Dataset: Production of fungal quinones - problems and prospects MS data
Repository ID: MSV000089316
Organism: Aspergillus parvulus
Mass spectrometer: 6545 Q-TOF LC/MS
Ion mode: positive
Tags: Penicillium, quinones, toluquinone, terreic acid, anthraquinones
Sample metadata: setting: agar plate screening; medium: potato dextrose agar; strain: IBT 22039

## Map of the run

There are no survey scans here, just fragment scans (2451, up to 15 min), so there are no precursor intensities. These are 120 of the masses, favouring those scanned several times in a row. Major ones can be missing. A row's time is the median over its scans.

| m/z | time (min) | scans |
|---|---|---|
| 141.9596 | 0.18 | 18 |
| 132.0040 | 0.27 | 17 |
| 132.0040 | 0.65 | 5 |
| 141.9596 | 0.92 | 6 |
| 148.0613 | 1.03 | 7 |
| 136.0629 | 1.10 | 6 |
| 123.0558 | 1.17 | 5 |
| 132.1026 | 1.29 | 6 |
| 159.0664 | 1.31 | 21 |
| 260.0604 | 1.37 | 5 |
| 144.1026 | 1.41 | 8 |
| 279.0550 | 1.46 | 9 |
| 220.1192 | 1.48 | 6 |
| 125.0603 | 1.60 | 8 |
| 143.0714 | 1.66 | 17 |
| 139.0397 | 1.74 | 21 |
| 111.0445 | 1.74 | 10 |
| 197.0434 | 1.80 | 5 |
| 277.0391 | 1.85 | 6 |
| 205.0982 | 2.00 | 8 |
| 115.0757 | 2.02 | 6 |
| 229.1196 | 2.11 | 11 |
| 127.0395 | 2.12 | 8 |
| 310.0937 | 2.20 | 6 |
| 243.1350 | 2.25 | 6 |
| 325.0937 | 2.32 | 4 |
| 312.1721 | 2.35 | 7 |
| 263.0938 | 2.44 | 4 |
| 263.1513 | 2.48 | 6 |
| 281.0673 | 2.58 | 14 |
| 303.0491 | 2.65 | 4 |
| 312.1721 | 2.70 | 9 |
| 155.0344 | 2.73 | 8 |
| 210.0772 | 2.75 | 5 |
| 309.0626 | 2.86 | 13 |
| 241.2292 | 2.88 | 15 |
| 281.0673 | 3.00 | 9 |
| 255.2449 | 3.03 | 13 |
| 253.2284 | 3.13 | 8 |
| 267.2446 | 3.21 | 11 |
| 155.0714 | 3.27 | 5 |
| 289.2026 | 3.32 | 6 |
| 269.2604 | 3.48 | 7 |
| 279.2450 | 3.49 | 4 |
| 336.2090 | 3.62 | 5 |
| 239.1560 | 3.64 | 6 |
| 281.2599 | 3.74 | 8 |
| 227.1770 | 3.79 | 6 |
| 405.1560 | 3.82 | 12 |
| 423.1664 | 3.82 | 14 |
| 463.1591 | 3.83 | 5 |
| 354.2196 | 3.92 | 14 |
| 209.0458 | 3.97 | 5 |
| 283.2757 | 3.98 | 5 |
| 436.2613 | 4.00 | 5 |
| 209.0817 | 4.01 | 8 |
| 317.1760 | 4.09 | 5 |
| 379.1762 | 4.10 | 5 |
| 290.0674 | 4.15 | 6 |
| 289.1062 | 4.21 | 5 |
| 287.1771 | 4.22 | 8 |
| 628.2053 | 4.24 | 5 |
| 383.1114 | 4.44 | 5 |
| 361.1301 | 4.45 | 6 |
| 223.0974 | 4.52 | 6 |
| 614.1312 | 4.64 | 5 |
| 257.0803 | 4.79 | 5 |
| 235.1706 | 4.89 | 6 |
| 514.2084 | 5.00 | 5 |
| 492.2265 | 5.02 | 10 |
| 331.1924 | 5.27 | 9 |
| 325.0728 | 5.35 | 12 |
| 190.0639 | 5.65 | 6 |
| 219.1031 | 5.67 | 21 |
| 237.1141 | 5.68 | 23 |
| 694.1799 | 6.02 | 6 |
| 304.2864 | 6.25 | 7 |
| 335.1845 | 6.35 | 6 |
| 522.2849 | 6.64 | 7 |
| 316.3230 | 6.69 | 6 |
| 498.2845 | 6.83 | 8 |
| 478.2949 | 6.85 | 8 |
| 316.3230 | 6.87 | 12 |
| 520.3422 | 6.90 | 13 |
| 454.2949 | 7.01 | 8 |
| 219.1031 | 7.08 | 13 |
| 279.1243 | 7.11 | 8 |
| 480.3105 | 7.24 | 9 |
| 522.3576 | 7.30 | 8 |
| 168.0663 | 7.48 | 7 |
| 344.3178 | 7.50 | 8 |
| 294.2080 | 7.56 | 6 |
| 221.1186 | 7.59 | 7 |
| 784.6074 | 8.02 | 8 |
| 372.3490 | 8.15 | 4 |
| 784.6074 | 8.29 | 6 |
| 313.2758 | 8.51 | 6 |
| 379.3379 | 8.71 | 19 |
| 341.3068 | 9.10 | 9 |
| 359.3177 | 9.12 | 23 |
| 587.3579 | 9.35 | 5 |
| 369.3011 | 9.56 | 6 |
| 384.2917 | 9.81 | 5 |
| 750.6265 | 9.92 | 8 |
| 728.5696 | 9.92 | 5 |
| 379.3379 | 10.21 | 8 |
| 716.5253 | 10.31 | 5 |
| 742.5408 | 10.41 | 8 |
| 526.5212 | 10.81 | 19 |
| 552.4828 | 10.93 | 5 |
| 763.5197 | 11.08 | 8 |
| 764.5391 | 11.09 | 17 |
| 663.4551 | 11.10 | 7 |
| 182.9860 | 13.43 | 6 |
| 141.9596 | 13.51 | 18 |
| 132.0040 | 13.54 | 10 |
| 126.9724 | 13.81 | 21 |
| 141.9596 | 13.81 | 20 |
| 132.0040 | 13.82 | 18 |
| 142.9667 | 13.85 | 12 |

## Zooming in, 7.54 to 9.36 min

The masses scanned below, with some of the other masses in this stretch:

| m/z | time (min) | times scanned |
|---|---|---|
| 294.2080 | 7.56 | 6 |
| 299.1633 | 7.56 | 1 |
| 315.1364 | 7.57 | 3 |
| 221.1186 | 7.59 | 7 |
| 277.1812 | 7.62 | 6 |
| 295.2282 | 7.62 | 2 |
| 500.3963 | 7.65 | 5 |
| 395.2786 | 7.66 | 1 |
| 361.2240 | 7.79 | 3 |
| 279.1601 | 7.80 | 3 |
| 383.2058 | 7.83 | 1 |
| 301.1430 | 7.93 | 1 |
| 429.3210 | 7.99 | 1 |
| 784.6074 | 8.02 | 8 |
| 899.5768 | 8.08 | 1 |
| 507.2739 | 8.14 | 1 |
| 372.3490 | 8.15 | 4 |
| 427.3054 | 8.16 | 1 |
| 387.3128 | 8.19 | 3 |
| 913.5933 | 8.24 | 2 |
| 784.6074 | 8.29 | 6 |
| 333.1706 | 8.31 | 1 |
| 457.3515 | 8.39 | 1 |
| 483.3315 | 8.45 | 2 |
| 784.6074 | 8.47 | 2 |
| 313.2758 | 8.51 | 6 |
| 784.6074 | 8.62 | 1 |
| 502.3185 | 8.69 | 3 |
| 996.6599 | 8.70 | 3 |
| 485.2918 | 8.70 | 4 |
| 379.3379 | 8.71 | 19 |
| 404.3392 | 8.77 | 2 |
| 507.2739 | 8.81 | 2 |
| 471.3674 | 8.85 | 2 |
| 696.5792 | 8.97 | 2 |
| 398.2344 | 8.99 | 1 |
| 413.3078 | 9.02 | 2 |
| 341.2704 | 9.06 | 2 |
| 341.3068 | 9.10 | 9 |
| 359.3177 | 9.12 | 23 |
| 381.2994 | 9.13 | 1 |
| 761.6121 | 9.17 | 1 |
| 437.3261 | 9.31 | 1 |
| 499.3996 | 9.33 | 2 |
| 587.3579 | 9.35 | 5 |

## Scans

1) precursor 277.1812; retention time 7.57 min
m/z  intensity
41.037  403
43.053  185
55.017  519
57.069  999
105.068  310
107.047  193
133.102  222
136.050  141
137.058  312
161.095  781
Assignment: Tentative composition C17H25O3+. (p = 0.87).
Peak formulas, by exact mass: 161.095 = C11H13O+; 137.058 = C8H9O2+; 57.069 = C4H9+; 55.017 = C3H3O+

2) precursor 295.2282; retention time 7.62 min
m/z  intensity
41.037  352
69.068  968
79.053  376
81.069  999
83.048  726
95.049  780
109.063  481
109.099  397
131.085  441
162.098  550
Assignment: The ion is C18H31O3+. (p = 1.00).
Peak formulas, by exact mass: 131.085 = C10H11+; 95.049 = C6H7O+; 83.048 = C5H7O+; 81.069 = C6H9+; 79.053 = C6H7+

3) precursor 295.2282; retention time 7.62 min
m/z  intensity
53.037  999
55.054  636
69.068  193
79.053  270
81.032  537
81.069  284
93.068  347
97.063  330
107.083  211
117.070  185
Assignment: Likely formula C18H30O3 ([M+H]+, ion C18H31O3+). (p = 0.93).
Peak formulas, by exact mass: 117.070 = C9H9+; 93.068 = C7H9+; 81.069 = C6H9+; 81.032 = C5H5O+; 79.053 = C6H7+; 55.054 = C4H7+; 53.037 = C4H5+

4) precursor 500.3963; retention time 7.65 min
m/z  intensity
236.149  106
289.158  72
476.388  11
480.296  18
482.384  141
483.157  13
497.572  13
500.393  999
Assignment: Tentative composition C28H54NO6+.

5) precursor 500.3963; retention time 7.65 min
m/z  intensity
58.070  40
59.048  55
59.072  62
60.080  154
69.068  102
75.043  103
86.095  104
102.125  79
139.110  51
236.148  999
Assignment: Tentative composition C28H54NO6+. (p = 0.75).
Peak formulas, by exact mass: 236.148 = C10H22NO5+; 139.110 = C9H15O+; 86.095 = C5H12N+; 75.043 = C3H7O2+; 60.080 = C3H10N+; 59.048 = C3H7O+

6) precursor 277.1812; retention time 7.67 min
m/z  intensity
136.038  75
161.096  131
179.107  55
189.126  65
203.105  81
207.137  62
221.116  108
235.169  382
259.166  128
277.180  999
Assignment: Mass differences fit H2O to 259.166, C4H8 to 221.116.

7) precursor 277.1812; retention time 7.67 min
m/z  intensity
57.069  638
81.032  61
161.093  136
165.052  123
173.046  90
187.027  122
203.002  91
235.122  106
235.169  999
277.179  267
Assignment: Likely formula C17H24O3 ([M+H]+, ion C17H25O3+). A better scan would help confirm this. (p = 0.85).
Peak formulas, by exact mass: 277.179 = C17H25O3+ precursor; 235.169 = C15H23O2+ (C2H2O lost); 57.069 = C4H9+

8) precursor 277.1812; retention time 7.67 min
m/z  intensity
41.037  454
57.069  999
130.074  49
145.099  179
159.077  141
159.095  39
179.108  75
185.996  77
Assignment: Tentative composition C17H25O3+. A better scan would help confirm this. (p = 0.90).
Peak formulas, by exact mass: 57.069 = C4H9+

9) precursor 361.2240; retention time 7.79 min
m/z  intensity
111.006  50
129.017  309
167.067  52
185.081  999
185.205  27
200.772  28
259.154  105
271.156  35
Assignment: The ion is C18H33O7+. A better scan would help confirm this.

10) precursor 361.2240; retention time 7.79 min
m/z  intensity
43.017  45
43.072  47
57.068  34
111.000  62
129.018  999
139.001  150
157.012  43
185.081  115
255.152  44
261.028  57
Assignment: [M+H]+ of Tributyl citrate (C18H32O7); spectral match. CCCCOC(=O)CC(O)(CC(=O)OCCCC)C(=O)OCCCC. Compound class: Carboxylic acids and derivatives.
Peak formulas, by exact mass: 157.012 = C6H5O5+; 129.018 = C5H5O4+; 43.017 = C2H3O+

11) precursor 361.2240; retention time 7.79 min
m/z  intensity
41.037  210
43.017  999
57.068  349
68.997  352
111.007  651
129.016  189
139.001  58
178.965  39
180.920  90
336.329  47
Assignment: Likely formula C18H32O7 ([M+H]+, ion C18H33O7+). (p = 0.91). Likely class: Carboxylic acids and derivatives.
Peak formulas, by exact mass: 111.007 = C5H3O3+; 68.997 = C3HO2+; 43.017 = C2H3O+; 41.037 = C3H5+
Ranked candidates for C18H32O7 [M+H]+: 26% Tributyl citrate, CCCCOC(=O)CC(O)(CC(=O)OCCCC)C(=O)OCCCC; 5% tris(2-methylpropyl) 2-hydroxypropane-1,2,3-tricarboxylate, CC(C)COC(=O)CC(O)(CC(=O)OCC(C)C)C(=O)OCC(C)C; 3% 5-hexoxy-3-hexoxycarbonyl-3-hydroxy-5-oxopentanoic acid, CCCCCCOC(=O)CC(O)(CC(=O)O)C(=O)OCCCCCC; 66% other

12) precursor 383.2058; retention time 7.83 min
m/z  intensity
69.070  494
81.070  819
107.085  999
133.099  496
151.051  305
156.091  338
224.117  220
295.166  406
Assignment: Appears at about the same time as scan 10, and the two masses fit one molecule, C18H32O7, as [M+H]+ there and [M+Na]+ here. [M+Na]+ of C18H32O7; best candidate, uncertain: Tributyl citrate, CCCCOC(=O)CC(O)(CC(=O)OCCCC)C(=O)OCCCC. A better scan would help confirm this. (p = 0.52).
Peak formulas, by exact mass: 107.085 = C8H11+; 81.070 = C6H9+; 69.070 = C5H9+
Ranked candidates for C18H32O7 [M+Na]+: 52% Tributyl citrate, CCCCOC(=O)CC(O)(CC(=O)OCCCC)C(=O)OCCCC; 48% other

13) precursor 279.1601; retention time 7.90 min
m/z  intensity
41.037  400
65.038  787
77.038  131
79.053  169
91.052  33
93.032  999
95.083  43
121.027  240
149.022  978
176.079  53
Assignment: Likely formula C16H22O4 ([M+H]+, ion C16H23O4+). (p = 0.94). Likely class: Benzene and substituted derivatives.
Peak formulas, by exact mass: 149.022 = C8H5O3+; 121.027 = C7H5O2+; 93.032 = C6H5O+; 79.053 = C6H7+; 77.038 = C6H5+; 65.038 = C5H5+; 41.037 = C3H5+

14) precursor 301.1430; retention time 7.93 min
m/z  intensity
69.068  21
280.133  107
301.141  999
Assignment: The ion is C16H22NaO4+. A better scan would help confirm this.

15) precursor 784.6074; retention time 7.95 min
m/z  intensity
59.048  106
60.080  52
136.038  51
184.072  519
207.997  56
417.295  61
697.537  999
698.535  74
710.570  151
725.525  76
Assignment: By mass alone: 60.080 C3H10N+, 59.048 C3H7O+.

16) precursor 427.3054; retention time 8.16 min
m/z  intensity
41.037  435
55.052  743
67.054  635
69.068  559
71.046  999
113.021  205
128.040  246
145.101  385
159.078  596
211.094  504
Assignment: By mass alone: 145.101 C11H13+, 67.054 C5H7+.

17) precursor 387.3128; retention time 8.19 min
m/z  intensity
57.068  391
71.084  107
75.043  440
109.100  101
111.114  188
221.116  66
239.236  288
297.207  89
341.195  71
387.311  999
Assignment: By mass alone: 109.100 C8H13+, 75.043 C3H7O2+, 71.084 C5H11+.

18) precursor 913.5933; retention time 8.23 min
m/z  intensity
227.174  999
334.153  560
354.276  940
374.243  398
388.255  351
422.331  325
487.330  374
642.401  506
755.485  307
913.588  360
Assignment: Not annotated.

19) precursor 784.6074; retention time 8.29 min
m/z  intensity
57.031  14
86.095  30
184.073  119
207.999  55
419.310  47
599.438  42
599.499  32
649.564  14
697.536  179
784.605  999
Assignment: By mass alone: 86.095 C5H12N+.

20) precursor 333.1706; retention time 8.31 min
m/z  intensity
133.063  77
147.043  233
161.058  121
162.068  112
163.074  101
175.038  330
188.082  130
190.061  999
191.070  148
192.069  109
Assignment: Tentative composition C19H25O5+. (p = 0.66).
Peak formulas, by exact mass: 191.070 = C11H11O3+; 190.061 = C11H10O3+•; 188.082 = C12H12O2+•; 175.038 = C10H7O3+; 163.074 = C10H11O2+; 161.058 = C10H9O2+; 147.043 = C9H7O2+; 133.063 = C9H9O+

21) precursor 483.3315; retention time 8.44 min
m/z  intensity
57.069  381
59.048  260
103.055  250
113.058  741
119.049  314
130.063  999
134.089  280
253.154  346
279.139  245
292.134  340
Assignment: By mass alone: 59.048 C3H7O+, 57.069 C4H9+.

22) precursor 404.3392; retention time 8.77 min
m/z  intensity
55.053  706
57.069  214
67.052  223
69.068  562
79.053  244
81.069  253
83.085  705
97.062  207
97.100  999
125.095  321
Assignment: Tentative composition C22H46NO5+. (p = 0.80).
Peak formulas, by exact mass: 125.095 = C8H13O+; 97.100 = C7H13+; 83.085 = C6H11+; 81.069 = C6H9+; 79.053 = C6H7+; 57.069 = C4H9+; 55.053 = C4H7+

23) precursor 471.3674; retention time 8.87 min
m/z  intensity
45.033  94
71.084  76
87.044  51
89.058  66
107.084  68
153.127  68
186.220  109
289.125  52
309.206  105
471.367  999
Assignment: By mass alone: 153.127 C10H17O+, 89.058 C4H9O2+, 87.044 C4H7O2+, 71.084 C5H11+, 45.033 C2H5O+. Commonly read as 89.058 (polyethylene glycol unit), though other structures fit.

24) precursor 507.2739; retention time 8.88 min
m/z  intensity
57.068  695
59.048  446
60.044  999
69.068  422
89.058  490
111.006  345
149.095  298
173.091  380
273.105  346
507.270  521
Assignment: Tentative composition C29H40NaO6+. A better scan would help confirm this. Much of the strong signal is not assigned to this ion.

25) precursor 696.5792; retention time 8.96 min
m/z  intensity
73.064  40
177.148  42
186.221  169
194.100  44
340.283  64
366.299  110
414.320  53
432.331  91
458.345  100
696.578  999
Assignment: No annotation.

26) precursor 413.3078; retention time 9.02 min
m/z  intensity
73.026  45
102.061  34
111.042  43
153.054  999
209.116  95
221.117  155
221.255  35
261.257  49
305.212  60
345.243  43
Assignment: Tentative composition C27H41O3+. (p = 0.74). Likely class: Prenol lipids.
Peak formulas, by exact mass: 261.257 = C19H33+; 221.117 = C13H17O3+; 209.116 = C12H17O3+; 153.054 = C8H9O3+; 111.042 = C6H7O2+

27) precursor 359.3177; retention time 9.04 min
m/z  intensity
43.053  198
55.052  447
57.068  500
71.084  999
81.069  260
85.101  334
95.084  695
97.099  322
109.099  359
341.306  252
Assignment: The ion is C21H43O4+. A better scan would help confirm this.

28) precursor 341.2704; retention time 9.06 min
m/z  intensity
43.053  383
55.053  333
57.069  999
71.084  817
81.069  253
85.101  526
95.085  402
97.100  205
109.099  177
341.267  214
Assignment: The ion is C20H37O4+. A better scan would help confirm this. (p = 0.93).
Peak formulas, by exact mass: 341.267 = C20H37O4+ precursor; 109.099 = C8H13+; 97.100 = C7H13+; 95.085 = C7H11+; 85.101 = C6H13+; 81.069 = C6H9+; 71.084 = C5H11+; 57.069 = C4H9+; 55.053 = C4H7+; 43.053 = C3H7+

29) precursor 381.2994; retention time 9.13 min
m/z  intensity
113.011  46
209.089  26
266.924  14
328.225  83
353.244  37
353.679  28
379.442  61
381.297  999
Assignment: Tentative composition C21H42NaO4+. A better scan would help confirm this.

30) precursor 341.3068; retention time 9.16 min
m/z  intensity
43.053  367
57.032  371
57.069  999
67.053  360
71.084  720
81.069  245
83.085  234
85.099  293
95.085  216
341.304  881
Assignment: Probably MG 18:0, C21H42O4, as [M+H-H2O]+. (p = 0.79).
Peak formulas, by exact mass: 341.304 = C21H41O3+ precursor; 95.085 = C7H11+; 83.085 = C6H11+; 81.069 = C6H9+; 71.084 = C5H11+; 67.053 = C5H7+; 57.069 = C4H9+; 43.053 = C3H7+

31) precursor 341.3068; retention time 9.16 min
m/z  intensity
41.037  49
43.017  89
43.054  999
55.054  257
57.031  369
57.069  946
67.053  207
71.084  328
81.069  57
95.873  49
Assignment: Likely formula C21H40O3 ([M+H]+, ion C21H41O3+). (p = 0.74).
Peak formulas, by exact mass: 81.069 = C6H9+; 71.084 = C5H11+; 67.053 = C5H7+; 57.069 = C4H9+; 55.054 = C4H7+; 43.054 = C3H7+; 43.017 = C2H3O+
Ranked candidates for C21H40O3 [M+H]+: 33% Glycidyl stearate, CCCCCCCCCCCCCCCCCC(=O)OCC1CO1; 4% oxiran-2-ylmethyl 16-methylheptadecanoate, CC(C)CCCCCCCCCCCCCCC(=O)OCC1CO1; 4% oxiran-2-ylmethyl 2-octyldecanoate, CCCCCCCCC(CCCCCCCC)C(=O)OCC1CO1; 59% other

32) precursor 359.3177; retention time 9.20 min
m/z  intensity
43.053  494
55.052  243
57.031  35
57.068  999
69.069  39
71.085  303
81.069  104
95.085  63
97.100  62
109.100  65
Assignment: Elutes with scan 30, and the two masses fit one molecule, C21H42O4, as [M+H-H2O]+ there and [M+H]+ here. That would make the ion C21H43O4+.

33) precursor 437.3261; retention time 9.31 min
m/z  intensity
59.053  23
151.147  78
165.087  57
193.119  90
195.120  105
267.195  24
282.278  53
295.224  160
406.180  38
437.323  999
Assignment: Likely formula C24H46O5 ([M+Na]+, ion C24H46NaO5+). (p = 0.87). Likely class: Fatty Acyls. Another ion of the same compound would help confirm this.
Peak formulas, by exact mass: 437.323 = C24H46NaO5+ precursor; 267.195 = C16H27O3+; 193.119 = C10H18NaO2+; 165.087 = C8H14NaO2+; 151.147 = C11H19+

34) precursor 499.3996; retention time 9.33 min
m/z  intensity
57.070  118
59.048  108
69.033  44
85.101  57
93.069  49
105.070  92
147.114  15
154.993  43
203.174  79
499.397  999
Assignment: By mass alone: 105.070 C8H9+, 93.069 C7H9+, 85.101 C6H13+, 59.048 C3H7O+, 57.070 C4H9+. Formula candidates: C27H56NaO6+ 0.14.

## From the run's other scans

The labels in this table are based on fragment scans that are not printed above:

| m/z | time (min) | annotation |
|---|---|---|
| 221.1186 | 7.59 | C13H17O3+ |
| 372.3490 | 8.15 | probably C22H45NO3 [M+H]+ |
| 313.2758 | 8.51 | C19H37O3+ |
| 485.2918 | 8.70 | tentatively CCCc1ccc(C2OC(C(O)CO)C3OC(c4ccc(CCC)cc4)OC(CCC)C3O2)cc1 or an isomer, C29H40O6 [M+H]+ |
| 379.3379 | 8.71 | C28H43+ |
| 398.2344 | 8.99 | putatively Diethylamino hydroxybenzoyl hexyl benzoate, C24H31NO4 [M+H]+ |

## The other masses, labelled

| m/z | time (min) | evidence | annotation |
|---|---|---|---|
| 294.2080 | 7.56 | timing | probably [M+NH4]+ of the molecule that gives 277.1812 (C17H24O3) |
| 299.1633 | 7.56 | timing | probably [M+Na]+ of the molecule that gives 277.1812 (C17H24O3) |
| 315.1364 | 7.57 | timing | probably [M+K]+ of the molecule that gives 277.1812 (C17H24O3) |
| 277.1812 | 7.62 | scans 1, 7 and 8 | probably C17H24O3 [M+H]+ |
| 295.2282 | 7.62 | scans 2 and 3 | probably C18H30O3 [M+H]+ |
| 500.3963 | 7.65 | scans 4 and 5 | tentatively C28H54NO6+ |
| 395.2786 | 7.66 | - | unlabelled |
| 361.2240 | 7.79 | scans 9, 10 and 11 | putatively Tributyl citrate, C18H32O7 [M+H]+, usually a lab contaminant |
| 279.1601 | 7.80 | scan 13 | probably C16H22O4 [M+H]+ |
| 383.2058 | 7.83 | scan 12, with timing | probably [M+Na]+ of the molecule that gives 361.2240 (putatively Tributyl citrate), usually a lab contaminant |
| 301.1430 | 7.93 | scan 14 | probably C16H22NaO4+ |
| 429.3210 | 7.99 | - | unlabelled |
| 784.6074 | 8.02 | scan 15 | unlabelled |
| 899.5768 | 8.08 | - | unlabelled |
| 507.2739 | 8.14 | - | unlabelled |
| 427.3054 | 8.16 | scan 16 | unlabelled |
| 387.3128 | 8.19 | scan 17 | unlabelled |
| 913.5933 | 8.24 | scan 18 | unlabelled |
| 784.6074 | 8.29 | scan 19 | unlabelled |
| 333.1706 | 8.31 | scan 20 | tentatively C19H25O5+ |
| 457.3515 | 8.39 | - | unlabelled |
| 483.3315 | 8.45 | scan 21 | unlabelled |
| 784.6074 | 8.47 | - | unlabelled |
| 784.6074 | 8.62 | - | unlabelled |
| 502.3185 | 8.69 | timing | probably [M+NH4]+ of the molecule that gives 485.2918 (C29H40O6) |
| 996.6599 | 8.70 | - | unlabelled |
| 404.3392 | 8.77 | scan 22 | tentatively C22H46NO5+ |
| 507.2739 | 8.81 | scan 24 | tentatively C29H40NaO6+ (the spectrum may be mixed) |
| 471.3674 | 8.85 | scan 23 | unlabelled |
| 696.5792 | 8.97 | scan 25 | unlabelled |
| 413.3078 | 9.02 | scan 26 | tentatively C27H41O3+ |
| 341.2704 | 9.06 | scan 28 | probably C20H37O4+ |
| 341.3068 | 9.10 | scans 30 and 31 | likely MG 18:0, C21H42O4 [M+H-H2O]+ |
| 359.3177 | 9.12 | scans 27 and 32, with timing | probably [M+H]+ of the molecule that gives 341.3068 (likely MG 18:0) |
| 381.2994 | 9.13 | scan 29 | tentatively C21H42NaO4+ |
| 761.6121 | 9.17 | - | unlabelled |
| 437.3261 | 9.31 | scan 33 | probably C24H46O5 [M+Na]+ |
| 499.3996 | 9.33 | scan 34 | unlabelled |
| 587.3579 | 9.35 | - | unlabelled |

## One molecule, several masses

- At 7.62 min, 4 masses probably come from one molecule, C17H24O3: 277.1812 [M+H]+, 299.1633 [M+Na]+, 294.2080 [M+NH4]+ and 315.1364 [M+K]+.
- At 7.79 min, 2 masses probably come from one molecule, putatively Tributyl citrate (C18H32O7), usually a lab contaminant: 361.2240 [M+H]+ and 383.2058 [M+Na]+.
- At 8.70 min, 2 masses probably come from one molecule, tentatively CCCc1ccc(C2OC(C(O)CO)C3OC(c4ccc(CCC)cc4)OC(CCC)C3O2)cc1 or an isomer (C29H40O6): 485.2918 [M+H]+ and 502.3185 [M+NH4]+.
- At 9.10 min, 2 masses probably come from one molecule, likely MG 18:0 (C21H42O4): 341.3068 [M+H-H2O]+ and 359.3177 [M+H]+.